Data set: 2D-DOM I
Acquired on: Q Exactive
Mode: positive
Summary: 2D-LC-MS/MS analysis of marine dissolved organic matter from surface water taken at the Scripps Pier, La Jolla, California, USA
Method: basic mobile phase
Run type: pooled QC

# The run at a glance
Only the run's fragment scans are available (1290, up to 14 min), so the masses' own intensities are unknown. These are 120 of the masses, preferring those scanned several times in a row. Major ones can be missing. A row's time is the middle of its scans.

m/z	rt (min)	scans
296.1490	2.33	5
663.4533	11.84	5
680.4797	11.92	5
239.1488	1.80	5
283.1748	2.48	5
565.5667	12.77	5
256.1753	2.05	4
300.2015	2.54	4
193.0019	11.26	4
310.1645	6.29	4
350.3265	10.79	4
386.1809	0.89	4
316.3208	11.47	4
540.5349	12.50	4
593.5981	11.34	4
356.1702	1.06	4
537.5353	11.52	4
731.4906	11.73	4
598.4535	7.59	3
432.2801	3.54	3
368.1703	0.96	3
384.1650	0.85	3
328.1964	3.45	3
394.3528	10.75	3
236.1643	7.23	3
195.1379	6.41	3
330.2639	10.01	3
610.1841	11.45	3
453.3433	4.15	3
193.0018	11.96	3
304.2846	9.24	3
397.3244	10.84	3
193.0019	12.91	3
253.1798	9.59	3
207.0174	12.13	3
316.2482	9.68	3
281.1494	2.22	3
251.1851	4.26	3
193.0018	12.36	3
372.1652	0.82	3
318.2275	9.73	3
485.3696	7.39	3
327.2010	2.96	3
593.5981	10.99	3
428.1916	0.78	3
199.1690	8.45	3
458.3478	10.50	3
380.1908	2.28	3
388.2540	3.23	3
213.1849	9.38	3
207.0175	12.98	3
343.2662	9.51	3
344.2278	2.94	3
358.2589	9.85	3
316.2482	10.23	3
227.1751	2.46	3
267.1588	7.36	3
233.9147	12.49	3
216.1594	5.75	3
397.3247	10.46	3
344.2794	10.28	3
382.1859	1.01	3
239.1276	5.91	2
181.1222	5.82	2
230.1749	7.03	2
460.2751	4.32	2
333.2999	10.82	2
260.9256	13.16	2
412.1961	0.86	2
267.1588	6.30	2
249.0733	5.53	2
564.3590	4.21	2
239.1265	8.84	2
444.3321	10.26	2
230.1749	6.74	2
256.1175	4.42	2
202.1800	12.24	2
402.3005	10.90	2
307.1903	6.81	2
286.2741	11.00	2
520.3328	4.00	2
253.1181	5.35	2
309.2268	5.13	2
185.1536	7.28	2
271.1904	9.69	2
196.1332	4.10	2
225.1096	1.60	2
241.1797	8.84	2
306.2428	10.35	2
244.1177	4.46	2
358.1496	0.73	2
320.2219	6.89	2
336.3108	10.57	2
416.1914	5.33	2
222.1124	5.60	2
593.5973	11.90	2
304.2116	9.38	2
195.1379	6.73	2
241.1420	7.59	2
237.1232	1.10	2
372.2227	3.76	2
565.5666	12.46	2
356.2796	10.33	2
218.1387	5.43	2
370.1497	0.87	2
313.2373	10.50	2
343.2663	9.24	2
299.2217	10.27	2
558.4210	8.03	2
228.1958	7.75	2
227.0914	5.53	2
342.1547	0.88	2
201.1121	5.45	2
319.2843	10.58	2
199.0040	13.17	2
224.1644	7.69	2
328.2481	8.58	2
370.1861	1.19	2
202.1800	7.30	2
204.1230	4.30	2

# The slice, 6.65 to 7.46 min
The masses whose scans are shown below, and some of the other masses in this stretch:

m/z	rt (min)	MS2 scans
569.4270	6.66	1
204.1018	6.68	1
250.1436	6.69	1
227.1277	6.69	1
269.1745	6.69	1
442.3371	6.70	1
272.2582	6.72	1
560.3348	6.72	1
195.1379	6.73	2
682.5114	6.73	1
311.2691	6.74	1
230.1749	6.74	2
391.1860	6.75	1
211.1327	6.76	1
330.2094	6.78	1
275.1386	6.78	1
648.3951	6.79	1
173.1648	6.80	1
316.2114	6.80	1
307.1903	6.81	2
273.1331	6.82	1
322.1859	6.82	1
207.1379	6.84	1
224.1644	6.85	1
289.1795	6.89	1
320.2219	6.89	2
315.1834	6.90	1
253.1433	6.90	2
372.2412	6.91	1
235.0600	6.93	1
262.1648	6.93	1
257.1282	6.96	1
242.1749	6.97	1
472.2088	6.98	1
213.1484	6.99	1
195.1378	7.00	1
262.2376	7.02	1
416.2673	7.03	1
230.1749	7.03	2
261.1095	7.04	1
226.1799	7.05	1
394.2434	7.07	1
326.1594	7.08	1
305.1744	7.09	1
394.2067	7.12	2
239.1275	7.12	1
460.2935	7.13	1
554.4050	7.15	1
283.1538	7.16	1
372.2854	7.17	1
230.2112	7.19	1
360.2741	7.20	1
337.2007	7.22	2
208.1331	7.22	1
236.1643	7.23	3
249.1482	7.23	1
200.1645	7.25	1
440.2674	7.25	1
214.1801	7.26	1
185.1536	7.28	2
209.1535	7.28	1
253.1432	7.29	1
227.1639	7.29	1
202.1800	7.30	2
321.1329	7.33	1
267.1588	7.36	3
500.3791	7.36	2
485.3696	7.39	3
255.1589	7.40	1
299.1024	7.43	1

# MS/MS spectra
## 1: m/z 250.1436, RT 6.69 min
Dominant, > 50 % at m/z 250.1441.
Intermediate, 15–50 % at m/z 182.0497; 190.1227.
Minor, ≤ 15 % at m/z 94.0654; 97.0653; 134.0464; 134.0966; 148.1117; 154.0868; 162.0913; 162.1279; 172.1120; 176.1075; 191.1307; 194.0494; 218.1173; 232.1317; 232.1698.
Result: Ion formula C14H20NO3+; adduct and structure open.
Peaks:
  250.1441 C14H20NO3+ precursor
  218.1173 C13H16NO2+ loss of CH4O
  191.1307 C12H17NO+•
  190.1227 C12H16NO+ loss of C2H4O2
  176.1075 C11H14NO+ loss of C3H6O2
  172.1120 C12H14N+ loss of C2H6O3
  162.1279 C11H16N+ loss of C3H4O3
  162.0913 C10H12NO+ loss of C4H8O2
  148.1117 C10H14N+
  134.0966 C9H12N+
  97.0653 C6H9O+
  94.0654 C6H8N+

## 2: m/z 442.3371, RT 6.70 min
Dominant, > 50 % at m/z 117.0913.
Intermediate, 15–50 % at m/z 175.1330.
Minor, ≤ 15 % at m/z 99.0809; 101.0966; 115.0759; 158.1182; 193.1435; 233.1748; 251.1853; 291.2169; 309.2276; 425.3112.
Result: [M+NH4]+ of C21H44O8, probably PPG (7), CC(O)COC(C)COC(C)COC(C)COC(C)COC(C)COC(C)CO. Class: Organooxygen compounds.
Structure candidates for C21H44O8 [M+NH4]+, most likely first:
  75% PPG (7), CC(O)COC(C)COC(C)COC(C)COC(C)COC(C)COC(C)CO
  4% CC(O)COCC(C)OCC(C)OCC(C)OCC(C)OCC(C)OCC(C)O
  21% none of these
Peaks:
  425.3112 C21H45O8+ loss of NH3
  251.1853 C12H27O5+
  233.1748 C12H25O4+
  175.1330 C9H19O3+
  117.0913 C6H13O2+
  115.0759 C6H11O2+

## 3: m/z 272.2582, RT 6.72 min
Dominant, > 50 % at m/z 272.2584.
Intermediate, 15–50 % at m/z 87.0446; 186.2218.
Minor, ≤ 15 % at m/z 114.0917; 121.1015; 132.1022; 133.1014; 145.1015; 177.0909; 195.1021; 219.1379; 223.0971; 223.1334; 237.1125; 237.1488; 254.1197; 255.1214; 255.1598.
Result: [M]+ of C16H34NO2; probably 3-carboxypropyl-decyl-dimethylazanium, CCCCCCCCCC[N+](C)(C)CCCC(=O)O or a near isomer.
Peaks:
  272.2584 C16H34NO2+ precursor
  186.2218 C12H28N+ loss of C4H6O2
  114.0917 C6H12NO+
  87.0446 C4H7O2+

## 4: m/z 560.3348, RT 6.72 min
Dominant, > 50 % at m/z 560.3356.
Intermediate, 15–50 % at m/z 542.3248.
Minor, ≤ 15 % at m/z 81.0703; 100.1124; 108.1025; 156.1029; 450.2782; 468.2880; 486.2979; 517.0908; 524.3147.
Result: Neutral losses: H2O to 542.3248, 2 H2O to 524.3147. Candidate ion formulas, none certain: C28H51NO8P+ 0.73; C33H47NNaO5+ 0.15. If right, neutral C28H50NO8P, [M+H]+. If C28H51NO8P+: assigned ions: 542.3248 C28H49NO7P+, 524.3147 C28H47NO6P+, 486.2979 C25H45NO6P+, 468.2880 C25H43NO5P+, 450.2782 C25H41NO4P+, 156.1029 C8H14NO2+, 100.1124 C6H14N+, 81.0703 C6H9+.

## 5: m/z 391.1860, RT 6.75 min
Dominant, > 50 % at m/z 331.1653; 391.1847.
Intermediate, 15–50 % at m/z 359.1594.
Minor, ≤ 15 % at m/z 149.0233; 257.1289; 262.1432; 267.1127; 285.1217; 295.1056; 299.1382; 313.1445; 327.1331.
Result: Neutral losses: C2H4O2 to 331.1653. Fragments with one fitting formula: 149.0233 C8H5O3+.

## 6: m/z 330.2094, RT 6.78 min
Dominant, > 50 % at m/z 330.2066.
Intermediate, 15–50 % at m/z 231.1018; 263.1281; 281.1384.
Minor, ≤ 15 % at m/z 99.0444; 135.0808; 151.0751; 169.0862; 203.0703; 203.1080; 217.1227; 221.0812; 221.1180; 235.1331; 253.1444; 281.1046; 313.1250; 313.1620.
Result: Fragments with one fitting formula: 99.0444 C5H7O2+.

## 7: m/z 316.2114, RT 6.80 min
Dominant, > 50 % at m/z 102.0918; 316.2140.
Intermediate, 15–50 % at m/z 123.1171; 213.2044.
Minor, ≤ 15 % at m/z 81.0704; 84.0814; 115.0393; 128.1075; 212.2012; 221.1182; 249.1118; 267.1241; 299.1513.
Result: C16H30NO5+; most likely C16H29NO5 as [M+H]+. No structure assigned.
Structure candidates for C16H29NO5 [M+H]+, most likely first:
  11% COC(=O)CCC(=O)OCCN1C(C)(C)CC(O)CC1(C)C
  3% CC1(C)CC(OC(=O)CCCC(=O)O)CC(C)(C)N1CCO (in silico)
  3% COC(=O)CCC(=O)OC1CC(C)(C)N(CCO)C(C)(C)C1 (in silico)
  83% none of these
Peaks:
  316.2140 C16H30NO5+ precursor
  212.2012 C13H26NO+
  123.1171 C9H15+
  115.0393 C5H7O3+
  102.0918 C5H12NO+
  84.0814 C5H10N+
  81.0704 C6H9+

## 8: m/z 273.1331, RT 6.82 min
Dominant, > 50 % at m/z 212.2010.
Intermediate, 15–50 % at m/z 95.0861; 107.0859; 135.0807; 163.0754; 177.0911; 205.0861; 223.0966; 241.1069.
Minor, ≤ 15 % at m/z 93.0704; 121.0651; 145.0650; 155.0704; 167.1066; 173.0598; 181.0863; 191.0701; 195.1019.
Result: C13H21O6+; most likely C13H20O6 as [M+H]+. No structure assigned.
Peaks:
  241.1069 C12H17O5+ loss of CH4O
  223.0966 C12H15O4+
  205.0861 C12H13O3+
  195.1019 C11H15O3+ loss of C2H6O3
  191.0701 C11H11O3+
  181.0863 C10H13O3+ loss of C3H8O3
  177.0911 C11H13O2+
  173.0598 C11H9O2+
  167.1066 C10H15O2+
  163.0754 C10H11O2+
  155.0704 C8H11O3+
  145.0650 C10H9O+
  135.0807 C9H11O+
  121.0651 C8H9O+
  107.0859 C8H11+
  95.0861 C7H11+
  93.0704 C7H9+

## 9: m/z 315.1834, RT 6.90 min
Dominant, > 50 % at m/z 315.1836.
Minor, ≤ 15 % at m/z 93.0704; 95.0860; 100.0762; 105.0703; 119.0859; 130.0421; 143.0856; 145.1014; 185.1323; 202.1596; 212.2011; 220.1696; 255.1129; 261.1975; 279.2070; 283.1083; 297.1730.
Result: Neutral losses: H2O to 297.1730, HCl to 279.2070. Fragments with one fitting formula: 145.1014 C11H13+, 143.0856 C11H11+, 119.0859 C9H11+, 105.0703 C8H9+, 100.0762 C5H10NO+, 95.0860 C7H11+, 93.0704 C7H9+. Candidate ion formulas, none certain: C16H28ClN2O2+ 0.18.

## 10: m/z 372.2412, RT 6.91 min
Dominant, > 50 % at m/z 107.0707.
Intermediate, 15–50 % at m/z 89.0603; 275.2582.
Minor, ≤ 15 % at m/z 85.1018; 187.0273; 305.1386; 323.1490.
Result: [M+NH4]+ of C16H34O6S; probably 2-(2-dodecoxyethoxy)ethyl hydrogen sulfate, CCCCCCCCCCCCOCCOCCOS(=O)(=O)O or a near isomer. Class: Organic sulfuric acids and derivatives.
Peaks:
  275.2582 C16H35O3+ loss of H3NO3S
  107.0707 C4H11O3+
  89.0603 C4H9O2+
  85.1018 C6H13+

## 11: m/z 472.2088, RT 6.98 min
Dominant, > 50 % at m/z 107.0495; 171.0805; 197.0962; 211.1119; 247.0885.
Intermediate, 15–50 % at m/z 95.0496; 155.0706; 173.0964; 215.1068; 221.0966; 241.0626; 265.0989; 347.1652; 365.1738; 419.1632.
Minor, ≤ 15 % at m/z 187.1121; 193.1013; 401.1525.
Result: Best ion formula, uncertain: C23H35ClNO7+.
Peaks:
  419.1632 C23H28ClO5+ loss of 2 H2O + NH3
  401.1525 C23H26ClO4+
  365.1738 C17H30ClO6+
  347.1652 C20H26ClNO2+•
  265.0989 C15H18ClO2+
  247.0885 C15H16ClO+
  241.0626 C12H14ClO3+
  221.0966 C16H13O+
  215.1068 C14H15O2+
  211.1119 C15H15O+
  197.0962 C14H13O+
  193.1013 C15H13+
  187.1121 C13H15O+
  173.0964 C12H13O+
  171.0805 C12H11O+
  155.0706 C8H11O3+
  107.0495 C7H7O+
  95.0496 C6H7O+

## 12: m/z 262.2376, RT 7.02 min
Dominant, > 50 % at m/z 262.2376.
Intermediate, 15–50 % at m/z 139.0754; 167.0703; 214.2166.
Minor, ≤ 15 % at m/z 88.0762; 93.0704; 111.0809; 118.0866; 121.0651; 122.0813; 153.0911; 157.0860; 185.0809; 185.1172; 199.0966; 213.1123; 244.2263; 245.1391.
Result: Best ion formula, uncertain: C14H32NO3+.

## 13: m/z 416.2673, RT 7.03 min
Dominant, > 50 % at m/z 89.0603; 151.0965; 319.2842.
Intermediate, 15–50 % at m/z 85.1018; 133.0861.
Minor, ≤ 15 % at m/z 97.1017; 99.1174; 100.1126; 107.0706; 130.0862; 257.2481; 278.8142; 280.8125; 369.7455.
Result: [M+NH4]+ of C18H38O7S; a weak lead is 2-[2-(2-dodecoxyethoxy)ethoxy]ethyl hydrogen sulfate, CCCCCCCCCCCCOCCOCCOCCOS(=O)(=O)O or something close to it. Class: Organic sulfuric acids and derivatives.
Peaks:
  319.2842 C18H39O4+ loss of H3NO3S
  151.0965 C6H15O4+
  133.0861 C6H13O3+
  107.0706 C4H11O3+
  89.0603 C4H9O2+
  85.1018 C6H13+

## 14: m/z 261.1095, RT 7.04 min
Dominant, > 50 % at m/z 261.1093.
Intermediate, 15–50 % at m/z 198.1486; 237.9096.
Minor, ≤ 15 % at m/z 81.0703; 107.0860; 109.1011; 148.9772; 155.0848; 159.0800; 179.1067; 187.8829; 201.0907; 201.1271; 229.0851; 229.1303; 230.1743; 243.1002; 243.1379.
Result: C13H18NaO4+; most likely C13H18O4 as [M+Na]+. No structure assigned.

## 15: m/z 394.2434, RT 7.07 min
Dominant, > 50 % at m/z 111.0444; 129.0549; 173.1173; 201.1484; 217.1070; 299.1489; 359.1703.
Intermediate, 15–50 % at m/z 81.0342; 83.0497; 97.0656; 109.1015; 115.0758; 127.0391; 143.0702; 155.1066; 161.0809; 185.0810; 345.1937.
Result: C18H36NO8+; most likely C18H32O8 as [M+NH4]+. No structure assigned.
Peaks:
  299.1489 C15H23O6+
  217.1070 C10H17O5+
  201.1484 C11H21O3+
  185.0810 C9H13O4+
  173.1173 C9H17O3+
  161.0809 C7H13O4+
  155.1066 C9H15O2+
  143.0702 C7H11O3+
  129.0549 C6H9O3+
  127.0391 C6H7O3+
  115.0758 C6H11O2+
  111.0444 C6H7O2+
  109.1015 C8H13+
  97.0656 C6H9O+
  83.0497 C5H7O+
  81.0342 C5H5O+

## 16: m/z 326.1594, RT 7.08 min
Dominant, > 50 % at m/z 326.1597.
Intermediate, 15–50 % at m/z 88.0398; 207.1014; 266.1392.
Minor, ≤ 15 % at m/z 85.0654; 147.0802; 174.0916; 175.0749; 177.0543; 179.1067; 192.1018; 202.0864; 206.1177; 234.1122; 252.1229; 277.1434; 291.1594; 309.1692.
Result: C16H24NO6+; most likely C16H23NO6 as [M+H]+. No structure assigned. Class: Carboxylic acids and derivatives.
Peaks:
  326.1597 C16H24NO6+ precursor
  266.1392 C14H20NO4+ loss of C2H4O2
  252.1229 C13H18NO4+ loss of C3H6O2
  234.1122 C13H16NO3+ loss of C3H8O3
  207.1014 C12H15O3+
  206.1177 C12H16NO2+
  192.1018 C11H14NO2+
  179.1067 C11H15O2+
  177.0543 C10H9O3+
  175.0749 C11H11O2+
  174.0916 C11H12NO+
  147.0802 C10H11O+
  88.0398 C3H6NO2+
  85.0654 C5H9O+

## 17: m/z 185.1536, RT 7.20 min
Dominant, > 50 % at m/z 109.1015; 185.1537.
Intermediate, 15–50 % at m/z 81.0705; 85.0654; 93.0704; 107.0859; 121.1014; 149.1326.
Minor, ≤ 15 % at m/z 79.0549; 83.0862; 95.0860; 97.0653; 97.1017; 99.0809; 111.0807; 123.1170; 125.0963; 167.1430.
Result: Ion formula C11H21O2+; adduct and structure open.
Peaks:
  185.1537 C11H21O2+ precursor
  167.1430 C11H19O+ loss of H2O
  149.1326 C11H17+ loss of 2 H2O
  125.0963 C8H13O+ loss of C3H8O
  123.1170 C9H15+ loss of C2H6O2
  121.1014 C9H13+
  111.0807 C7H11O+ loss of C4H10O
  109.1015 C8H13+ loss of C3H8O2
  107.0859 C8H11+
  97.1017 C7H13+ loss of C4H8O2
  97.0653 C6H9O+ loss of C5H12O
  95.0860 C7H11+ loss of C4H10O2
  93.0704 C7H9+
  85.0654 C5H9O+
  83.0862 C6H11+
  81.0705 C6H9+
  79.0549 C6H7+

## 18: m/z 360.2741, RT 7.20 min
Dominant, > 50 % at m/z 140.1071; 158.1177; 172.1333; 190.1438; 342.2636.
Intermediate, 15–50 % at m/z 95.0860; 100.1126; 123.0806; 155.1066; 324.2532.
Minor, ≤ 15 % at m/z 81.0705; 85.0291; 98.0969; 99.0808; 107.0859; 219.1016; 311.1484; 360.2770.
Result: C19H38NO5+; most likely C19H37NO5 as [M+H]+. No structure assigned.
Peaks:
  360.2770 C19H38NO5+ precursor
  342.2636 C19H36NO4+ loss of H2O
  324.2532 C19H34NO3+ loss of 2 H2O
  190.1438 C9H20NO3+
  172.1333 C9H18NO2+
  158.1177 C8H16NO2+
  155.1066 C9H15O2+
  140.1071 C8H14NO+
  123.0806 C8H11O+
  107.0859 C8H11+
  100.1126 C6H14N+
  99.0808 C6H11O+
  98.0969 C6H12N+
  95.0860 C7H11+
  85.0291 C4H5O2+
  81.0705 C6H9+

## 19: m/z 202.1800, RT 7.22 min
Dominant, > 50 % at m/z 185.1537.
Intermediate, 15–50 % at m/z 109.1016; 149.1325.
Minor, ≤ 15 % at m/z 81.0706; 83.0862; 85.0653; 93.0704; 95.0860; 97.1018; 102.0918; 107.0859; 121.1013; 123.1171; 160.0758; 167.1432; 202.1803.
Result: Ion formula C11H24NO2+; adduct and structure open.
Peaks:
  202.1803 C11H24NO2+ precursor
  185.1537 C11H21O2+ loss of NH3
  167.1432 C11H19O+ loss of H2O + NH3
  149.1325 C11H17+ loss of 2 H2O + NH3
  123.1171 C9H15+
  121.1013 C9H13+
  109.1016 C8H13+
  107.0859 C8H11+
  93.0704 C7H9+
  85.0653 C5H9O+
  81.0706 C6H9+

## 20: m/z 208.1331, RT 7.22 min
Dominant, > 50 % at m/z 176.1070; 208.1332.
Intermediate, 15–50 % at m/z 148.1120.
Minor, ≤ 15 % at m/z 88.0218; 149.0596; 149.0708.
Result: Ion formula C12H18NO2+; adduct and structure open.
Peaks:
  208.1332 C12H18NO2+ precursor
  176.1070 C11H14NO+ loss of CH4O
  149.0596 C9H9O2+ loss of C3H9N
  148.1120 C10H14N+ loss of C2H4O2

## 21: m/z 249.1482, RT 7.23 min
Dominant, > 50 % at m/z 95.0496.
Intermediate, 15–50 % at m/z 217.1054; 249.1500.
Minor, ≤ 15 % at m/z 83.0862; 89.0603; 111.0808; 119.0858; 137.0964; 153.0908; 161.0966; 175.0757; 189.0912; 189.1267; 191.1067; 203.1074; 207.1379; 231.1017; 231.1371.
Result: Ion formula C15H21O3+; adduct and structure open.
Peaks:
  249.1500 C15H21O3+ precursor
  207.1379 C13H19O2+ loss of C2H2O
  203.1074 C13H15O2+ loss of C2H6O
  191.1067 C12H15O2+ loss of C3H6O
  189.0912 C12H13O2+ loss of C3H8O
  175.0757 C11H11O2+ loss of C4H10O
  161.0966 C11H13O+ loss of C4H8O2
  153.0908 C9H13O2+ loss of C6H8O
  137.0964 C9H13O+
  119.0858 C9H11+
  111.0808 C7H11O+
  95.0496 C6H7O+
  83.0862 C6H11+

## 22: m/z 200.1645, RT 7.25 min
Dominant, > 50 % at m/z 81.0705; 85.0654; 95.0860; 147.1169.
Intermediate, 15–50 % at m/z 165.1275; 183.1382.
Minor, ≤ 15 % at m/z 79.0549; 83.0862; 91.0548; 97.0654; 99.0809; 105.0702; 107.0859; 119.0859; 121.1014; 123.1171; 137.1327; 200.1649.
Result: Ion formula C11H22NO2+; adduct and structure open.
Peaks:
  200.1649 C11H22NO2+ precursor
  183.1382 C11H19O2+ loss of NH3
  165.1275 C11H17O+ loss of H2O + NH3
  147.1169 C11H15+ loss of 2 H2O + NH3
  137.1327 C10H17+ loss of CH5NO2
  123.1171 C9H15+ loss of C2H7NO2
  121.1014 C9H13+
  119.0859 C9H11+
  107.0859 C8H11+
  105.0702 C8H9+
  99.0809 C6H11O+
  97.0654 C6H9O+
  95.0860 C7H11+
  91.0548 C7H7+
  85.0654 C5H9O+
  83.0862 C6H11+
  81.0705 C6H9+
  79.0549 C6H7+

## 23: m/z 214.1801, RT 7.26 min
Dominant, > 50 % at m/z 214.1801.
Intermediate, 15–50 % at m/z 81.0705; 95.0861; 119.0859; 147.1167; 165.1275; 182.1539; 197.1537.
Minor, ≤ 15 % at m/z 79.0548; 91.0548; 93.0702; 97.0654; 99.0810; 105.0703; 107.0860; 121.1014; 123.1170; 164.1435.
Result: Ion formula C12H24NO2+; adduct and structure open.
Peaks:
  214.1801 C12H24NO2+ precursor
  197.1537 C12H21O2+ loss of NH3
  182.1539 C11H20NO+ loss of CH4O
  165.1275 C11H17O+
  164.1435 C11H18N+
  147.1167 C11H15+
  123.1170 C9H15+ loss of C3H9NO2
  121.1014 C9H13+
  119.0859 C9H11+
  107.0860 C8H11+
  105.0703 C8H9+
  99.0810 C6H11O+
  97.0654 C6H9O+
  95.0861 C7H11+
  93.0702 C7H9+
  91.0548 C7H7+
  81.0705 C6H9+
  79.0548 C6H7+

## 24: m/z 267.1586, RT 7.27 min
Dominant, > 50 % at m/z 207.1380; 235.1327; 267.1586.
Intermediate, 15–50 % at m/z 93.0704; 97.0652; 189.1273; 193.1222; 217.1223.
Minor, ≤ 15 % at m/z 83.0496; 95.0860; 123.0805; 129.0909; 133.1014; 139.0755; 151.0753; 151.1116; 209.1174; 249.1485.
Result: Ion formula C15H23O4+; adduct and structure open.
Peaks:
  267.1586 C15H23O4+ precursor
  249.1485 C15H21O3+ loss of H2O
  235.1327 C14H19O3+ loss of CH4O
  217.1223 C14H17O2+
  209.1174 C12H17O3+ loss of C3H6O
  207.1380 C13H19O2+ loss of C2H4O2
  193.1222 C12H17O2+ loss of C3H6O2
  189.1273 C13H17O+ loss of C2H6O3
  151.1116 C10H15O+
  151.0753 C9H11O2+
  139.0755 C8H11O2+
  133.1014 C10H13+
  129.0909 C7H13O2+
  123.0805 C8H11O+
  97.0652 C6H9O+
  95.0860 C7H11+
  93.0704 C7H9+
  83.0496 C5H7O+

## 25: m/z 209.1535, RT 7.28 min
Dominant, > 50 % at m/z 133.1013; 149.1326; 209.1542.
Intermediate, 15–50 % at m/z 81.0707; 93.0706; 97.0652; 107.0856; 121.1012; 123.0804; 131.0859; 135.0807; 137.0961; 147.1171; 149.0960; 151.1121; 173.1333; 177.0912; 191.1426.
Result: Ion formula C13H21O2+; adduct and structure open.
Peaks:
  209.1542 C13H21O2+ precursor
  191.1426 C13H19O+ loss of H2O
  173.1333 C13H17+ loss of 2 H2O
  151.1121 C10H15O+ loss of C3H6O
  149.1326 C11H17+ loss of C2H4O2
  149.0960 C10H13O+ loss of C3H8O
  147.1171 C11H15+ loss of C2H6O2
  137.0961 C9H13O+ loss of C4H8O
  135.0807 C9H11O+ loss of C4H10O
  133.1013 C10H13+ loss of C3H8O2
  131.0859 C10H11+
  123.0804 C8H11O+ loss of C5H10O
  121.1012 C9H13+ loss of C4H8O2
  107.0856 C8H11+
  97.0652 C6H9O+
  93.0706 C7H9+
  81.0707 C6H9+

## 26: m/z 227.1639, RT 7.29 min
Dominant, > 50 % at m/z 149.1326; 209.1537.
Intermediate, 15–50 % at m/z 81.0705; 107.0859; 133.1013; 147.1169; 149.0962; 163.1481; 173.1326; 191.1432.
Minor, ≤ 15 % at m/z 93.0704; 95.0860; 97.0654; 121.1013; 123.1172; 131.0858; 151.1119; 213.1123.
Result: Ion formula C13H23O3+; adduct and structure open.
Peaks:
  209.1537 C13H21O2+ loss of H2O
  191.1432 C13H19O+ loss of 2 H2O
  173.1326 C13H17+ loss of 3 H2O
  163.1481 C12H19+ loss of CH2O2 + H2O
  151.1119 C10H15O+ loss of C3H8O2
  149.1326 C11H17+ loss of C2H6O3
  149.0962 C10H13O+
  147.1169 C11H15+
  133.1013 C10H13+
  131.0858 C10H11+
  123.1172 C9H15+
  121.1013 C9H13+
  107.0859 C8H11+
  97.0654 C6H9O+
  95.0860 C7H11+
  93.0704 C7H9+
  81.0705 C6H9+

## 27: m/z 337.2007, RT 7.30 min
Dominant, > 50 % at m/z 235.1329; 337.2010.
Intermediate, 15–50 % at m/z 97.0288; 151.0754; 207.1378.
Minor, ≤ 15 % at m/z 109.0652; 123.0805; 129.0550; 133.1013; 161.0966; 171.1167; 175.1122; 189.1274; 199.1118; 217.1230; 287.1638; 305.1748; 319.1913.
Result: Ion formula C19H29O5+; adduct and structure open.
Peaks:
  337.2010 C19H29O5+ precursor
  319.1913 C19H27O4+ loss of H2O
  305.1748 C18H25O4+ loss of CH4O
  235.1329 C14H19O3+
  217.1230 C14H17O2+
  207.1378 C13H19O2+
  189.1274 C13H17O+
  175.1122 C12H15O+
  171.1167 C13H15+
  161.0966 C11H13O+
  151.0754 C9H11O2+
  133.1013 C10H13+
  129.0550 C6H9O3+
  123.0805 C8H11O+
  109.0652 C7H9O+
  97.0288 C5H5O2+

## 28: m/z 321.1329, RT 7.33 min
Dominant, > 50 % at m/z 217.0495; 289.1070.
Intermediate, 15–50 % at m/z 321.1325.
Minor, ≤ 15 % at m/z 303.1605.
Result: C17H21O6+; most likely C17H20O6 as [M+H]+. No structure assigned.
Peaks:
  321.1325 C17H21O6+ precursor
  289.1070 C16H17O5+ loss of CH4O
  217.0495 C12H9O4+

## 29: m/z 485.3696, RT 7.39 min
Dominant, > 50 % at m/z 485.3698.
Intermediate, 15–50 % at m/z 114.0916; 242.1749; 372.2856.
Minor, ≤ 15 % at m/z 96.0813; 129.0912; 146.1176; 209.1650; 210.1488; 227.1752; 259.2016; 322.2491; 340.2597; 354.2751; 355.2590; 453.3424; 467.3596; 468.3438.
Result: C25H49N4O5+; most likely C25H48N4O5 as [M+H]+. No structure assigned. Class: Carboxylic acids and derivatives.
Structure candidates for C25H48N4O5 [M+H]+, most likely first:
  21% COC(=O)CCCCCNC(=O)CCCCCNC(=O)CCCCCNC(=O)CCCCCN (in silico)
  79% none of these
Peaks:
  485.3698 C25H49N4O5+ precursor
  468.3438 C25H46N3O5+ loss of NH3
  467.3596 C25H47N4O4+ loss of H2O
  372.2856 C19H38N3O4+
  355.2590 C19H35N2O4+
  354.2751 C19H36N3O3+
  340.2597 C18H34N3O3+
  322.2491 C18H32N3O2+
  259.2016 C13H27N2O3+
  242.1749 C13H24NO3+
  227.1752 C12H23N2O2+
  210.1488 C12H20NO2+
  209.1650 C12H21N2O+
  146.1176 C7H16NO2+
  129.0912 C7H13O2+
  114.0916 C6H12NO+
  96.0813 C6H10N+

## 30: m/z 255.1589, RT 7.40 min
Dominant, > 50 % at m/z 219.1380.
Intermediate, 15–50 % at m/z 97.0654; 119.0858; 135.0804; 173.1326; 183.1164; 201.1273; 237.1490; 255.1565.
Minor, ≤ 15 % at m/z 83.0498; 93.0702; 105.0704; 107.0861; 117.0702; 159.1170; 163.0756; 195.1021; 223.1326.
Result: C14H23O4+; most likely C14H22O4 as [M+H]+. No structure assigned.
Peaks:
  237.1490 C14H21O3+ loss of H2O
  223.1326 C13H19O3+ loss of CH4O
  219.1380 C14H19O2+ loss of 2 H2O
  201.1273 C14H17O+ loss of 3 H2O
  195.1021 C11H15O3+ loss of C3H8O
  183.1164 C14H15+
  173.1326 C13H17+
  159.1170 C12H15+
  135.0804 C9H11O+
  119.0858 C9H11+
  117.0702 C9H9+
  107.0861 C8H11+
  105.0704 C8H9+
  97.0654 C6H9O+
  93.0702 C7H9+
  83.0498 C5H7O+

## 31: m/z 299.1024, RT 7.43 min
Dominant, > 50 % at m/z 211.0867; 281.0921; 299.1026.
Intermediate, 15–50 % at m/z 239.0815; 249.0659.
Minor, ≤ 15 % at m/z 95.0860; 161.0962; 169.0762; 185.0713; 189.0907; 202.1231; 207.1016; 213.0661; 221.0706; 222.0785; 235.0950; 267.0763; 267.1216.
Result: C16H15N2O4+; most likely C16H14N2O4 as [M+H]+. No structure assigned. Class: Harmala alkaloids.
Structure candidates for C16H14N2O4 [M+H]+, most likely first:
  15% COC(=O)C(O)CC(=O)c1nccc2c1[nH]c1ccccc12 (in silico)
  85% none of these
Peaks:
  299.1026 C16H15N2O4+ precursor
  281.0921 C16H13N2O3+ loss of H2O
  249.0659 C15H9N2O2+
  239.0815 C14H11N2O2+ loss of C2H4O2
  222.0785 C14H10N2O+•
  221.0706 C14H9N2O+ loss of C2H6O3
  211.0867 C13H11N2O+ loss of C3H4O3
  185.0713 C11H9N2O+

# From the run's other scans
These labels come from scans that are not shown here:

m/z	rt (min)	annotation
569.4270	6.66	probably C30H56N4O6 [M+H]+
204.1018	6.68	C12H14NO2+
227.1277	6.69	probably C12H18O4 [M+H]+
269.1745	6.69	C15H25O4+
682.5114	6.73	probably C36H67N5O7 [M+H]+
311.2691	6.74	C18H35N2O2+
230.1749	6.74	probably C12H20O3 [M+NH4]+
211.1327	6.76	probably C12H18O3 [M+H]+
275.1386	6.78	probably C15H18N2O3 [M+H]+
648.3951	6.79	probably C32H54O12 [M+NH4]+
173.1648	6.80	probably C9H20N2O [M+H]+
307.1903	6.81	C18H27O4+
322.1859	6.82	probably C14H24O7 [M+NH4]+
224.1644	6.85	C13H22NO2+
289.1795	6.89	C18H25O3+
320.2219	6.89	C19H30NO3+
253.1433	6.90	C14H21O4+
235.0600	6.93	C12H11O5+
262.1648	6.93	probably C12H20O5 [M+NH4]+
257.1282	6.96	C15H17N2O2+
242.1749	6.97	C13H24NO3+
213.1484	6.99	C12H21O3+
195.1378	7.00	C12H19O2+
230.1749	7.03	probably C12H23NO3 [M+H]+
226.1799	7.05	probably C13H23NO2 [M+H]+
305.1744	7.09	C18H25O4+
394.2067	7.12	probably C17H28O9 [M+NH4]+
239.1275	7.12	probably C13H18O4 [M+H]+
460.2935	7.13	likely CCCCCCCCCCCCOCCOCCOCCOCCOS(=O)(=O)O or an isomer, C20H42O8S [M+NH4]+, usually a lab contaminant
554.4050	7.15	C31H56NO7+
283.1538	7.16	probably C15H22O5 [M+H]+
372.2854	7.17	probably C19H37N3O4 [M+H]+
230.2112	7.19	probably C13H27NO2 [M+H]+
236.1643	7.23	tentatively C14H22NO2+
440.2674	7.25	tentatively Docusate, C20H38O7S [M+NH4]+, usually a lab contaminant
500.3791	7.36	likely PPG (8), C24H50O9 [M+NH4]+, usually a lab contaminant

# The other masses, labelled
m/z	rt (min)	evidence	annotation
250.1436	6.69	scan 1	C14H20NO3+
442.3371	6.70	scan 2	likely PPG (7), C21H44O8 [M+NH4]+, usually a lab contaminant
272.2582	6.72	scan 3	likely 3-carboxypropyl-decyl-dimethylazanium or an isomer, C16H34NO2 [M]+, usually a lab contaminant
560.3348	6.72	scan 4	unknown
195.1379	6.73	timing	probably [M+H-H2O]+ of the molecule that gives 230.1749 (C12H20O3)
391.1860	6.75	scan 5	unknown
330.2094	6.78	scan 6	unknown
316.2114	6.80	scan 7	probably C16H29NO5 [M+H]+
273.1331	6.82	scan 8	probably C13H20O6 [M+H]+
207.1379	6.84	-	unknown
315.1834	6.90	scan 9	unknown
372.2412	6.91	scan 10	likely 2-(2-dodecoxyethoxy)ethyl hydrogen sulfate or an isomer, C16H34O6S [M+NH4]+, usually a lab contaminant
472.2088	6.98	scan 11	tentatively C23H35ClNO7+
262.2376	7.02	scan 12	tentatively C14H32NO3+
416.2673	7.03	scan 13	tentatively 2-[2-(2-dodecoxyethoxy)ethoxy]ethyl hydrogen sulfate or an isomer, C18H38O7S [M+NH4]+, usually a lab contaminant
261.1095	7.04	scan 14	probably C13H18O4 [M+Na]+
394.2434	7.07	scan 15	probably C18H32O8 [M+NH4]+
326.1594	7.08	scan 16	probably C16H23NO6 [M+H]+
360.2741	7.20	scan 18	probably C19H37NO5 [M+H]+
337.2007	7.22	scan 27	C19H29O5+
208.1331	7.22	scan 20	C12H18NO2+
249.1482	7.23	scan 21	C15H21O3+
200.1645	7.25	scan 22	C11H22NO2+
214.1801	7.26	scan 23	C12H24NO2+
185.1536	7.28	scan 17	C11H21O2+
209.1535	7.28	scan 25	C13H21O2+
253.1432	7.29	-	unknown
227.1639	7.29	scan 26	C13H23O3+
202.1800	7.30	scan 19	C11H24NO2+
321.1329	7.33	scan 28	probably C17H20O6 [M+H]+
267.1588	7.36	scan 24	C15H23O4+
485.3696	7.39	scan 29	probably C25H48N4O5 [M+H]+
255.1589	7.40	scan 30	probably C14H22O4 [M+H]+
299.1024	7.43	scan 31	probably C16H14N2O4 [M+H]+

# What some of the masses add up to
- At 6.74 min, 2 masses probably come from one molecule, C12H20O3: 230.1749 [M+NH4]+ and 195.1379 [M+H-H2O]+.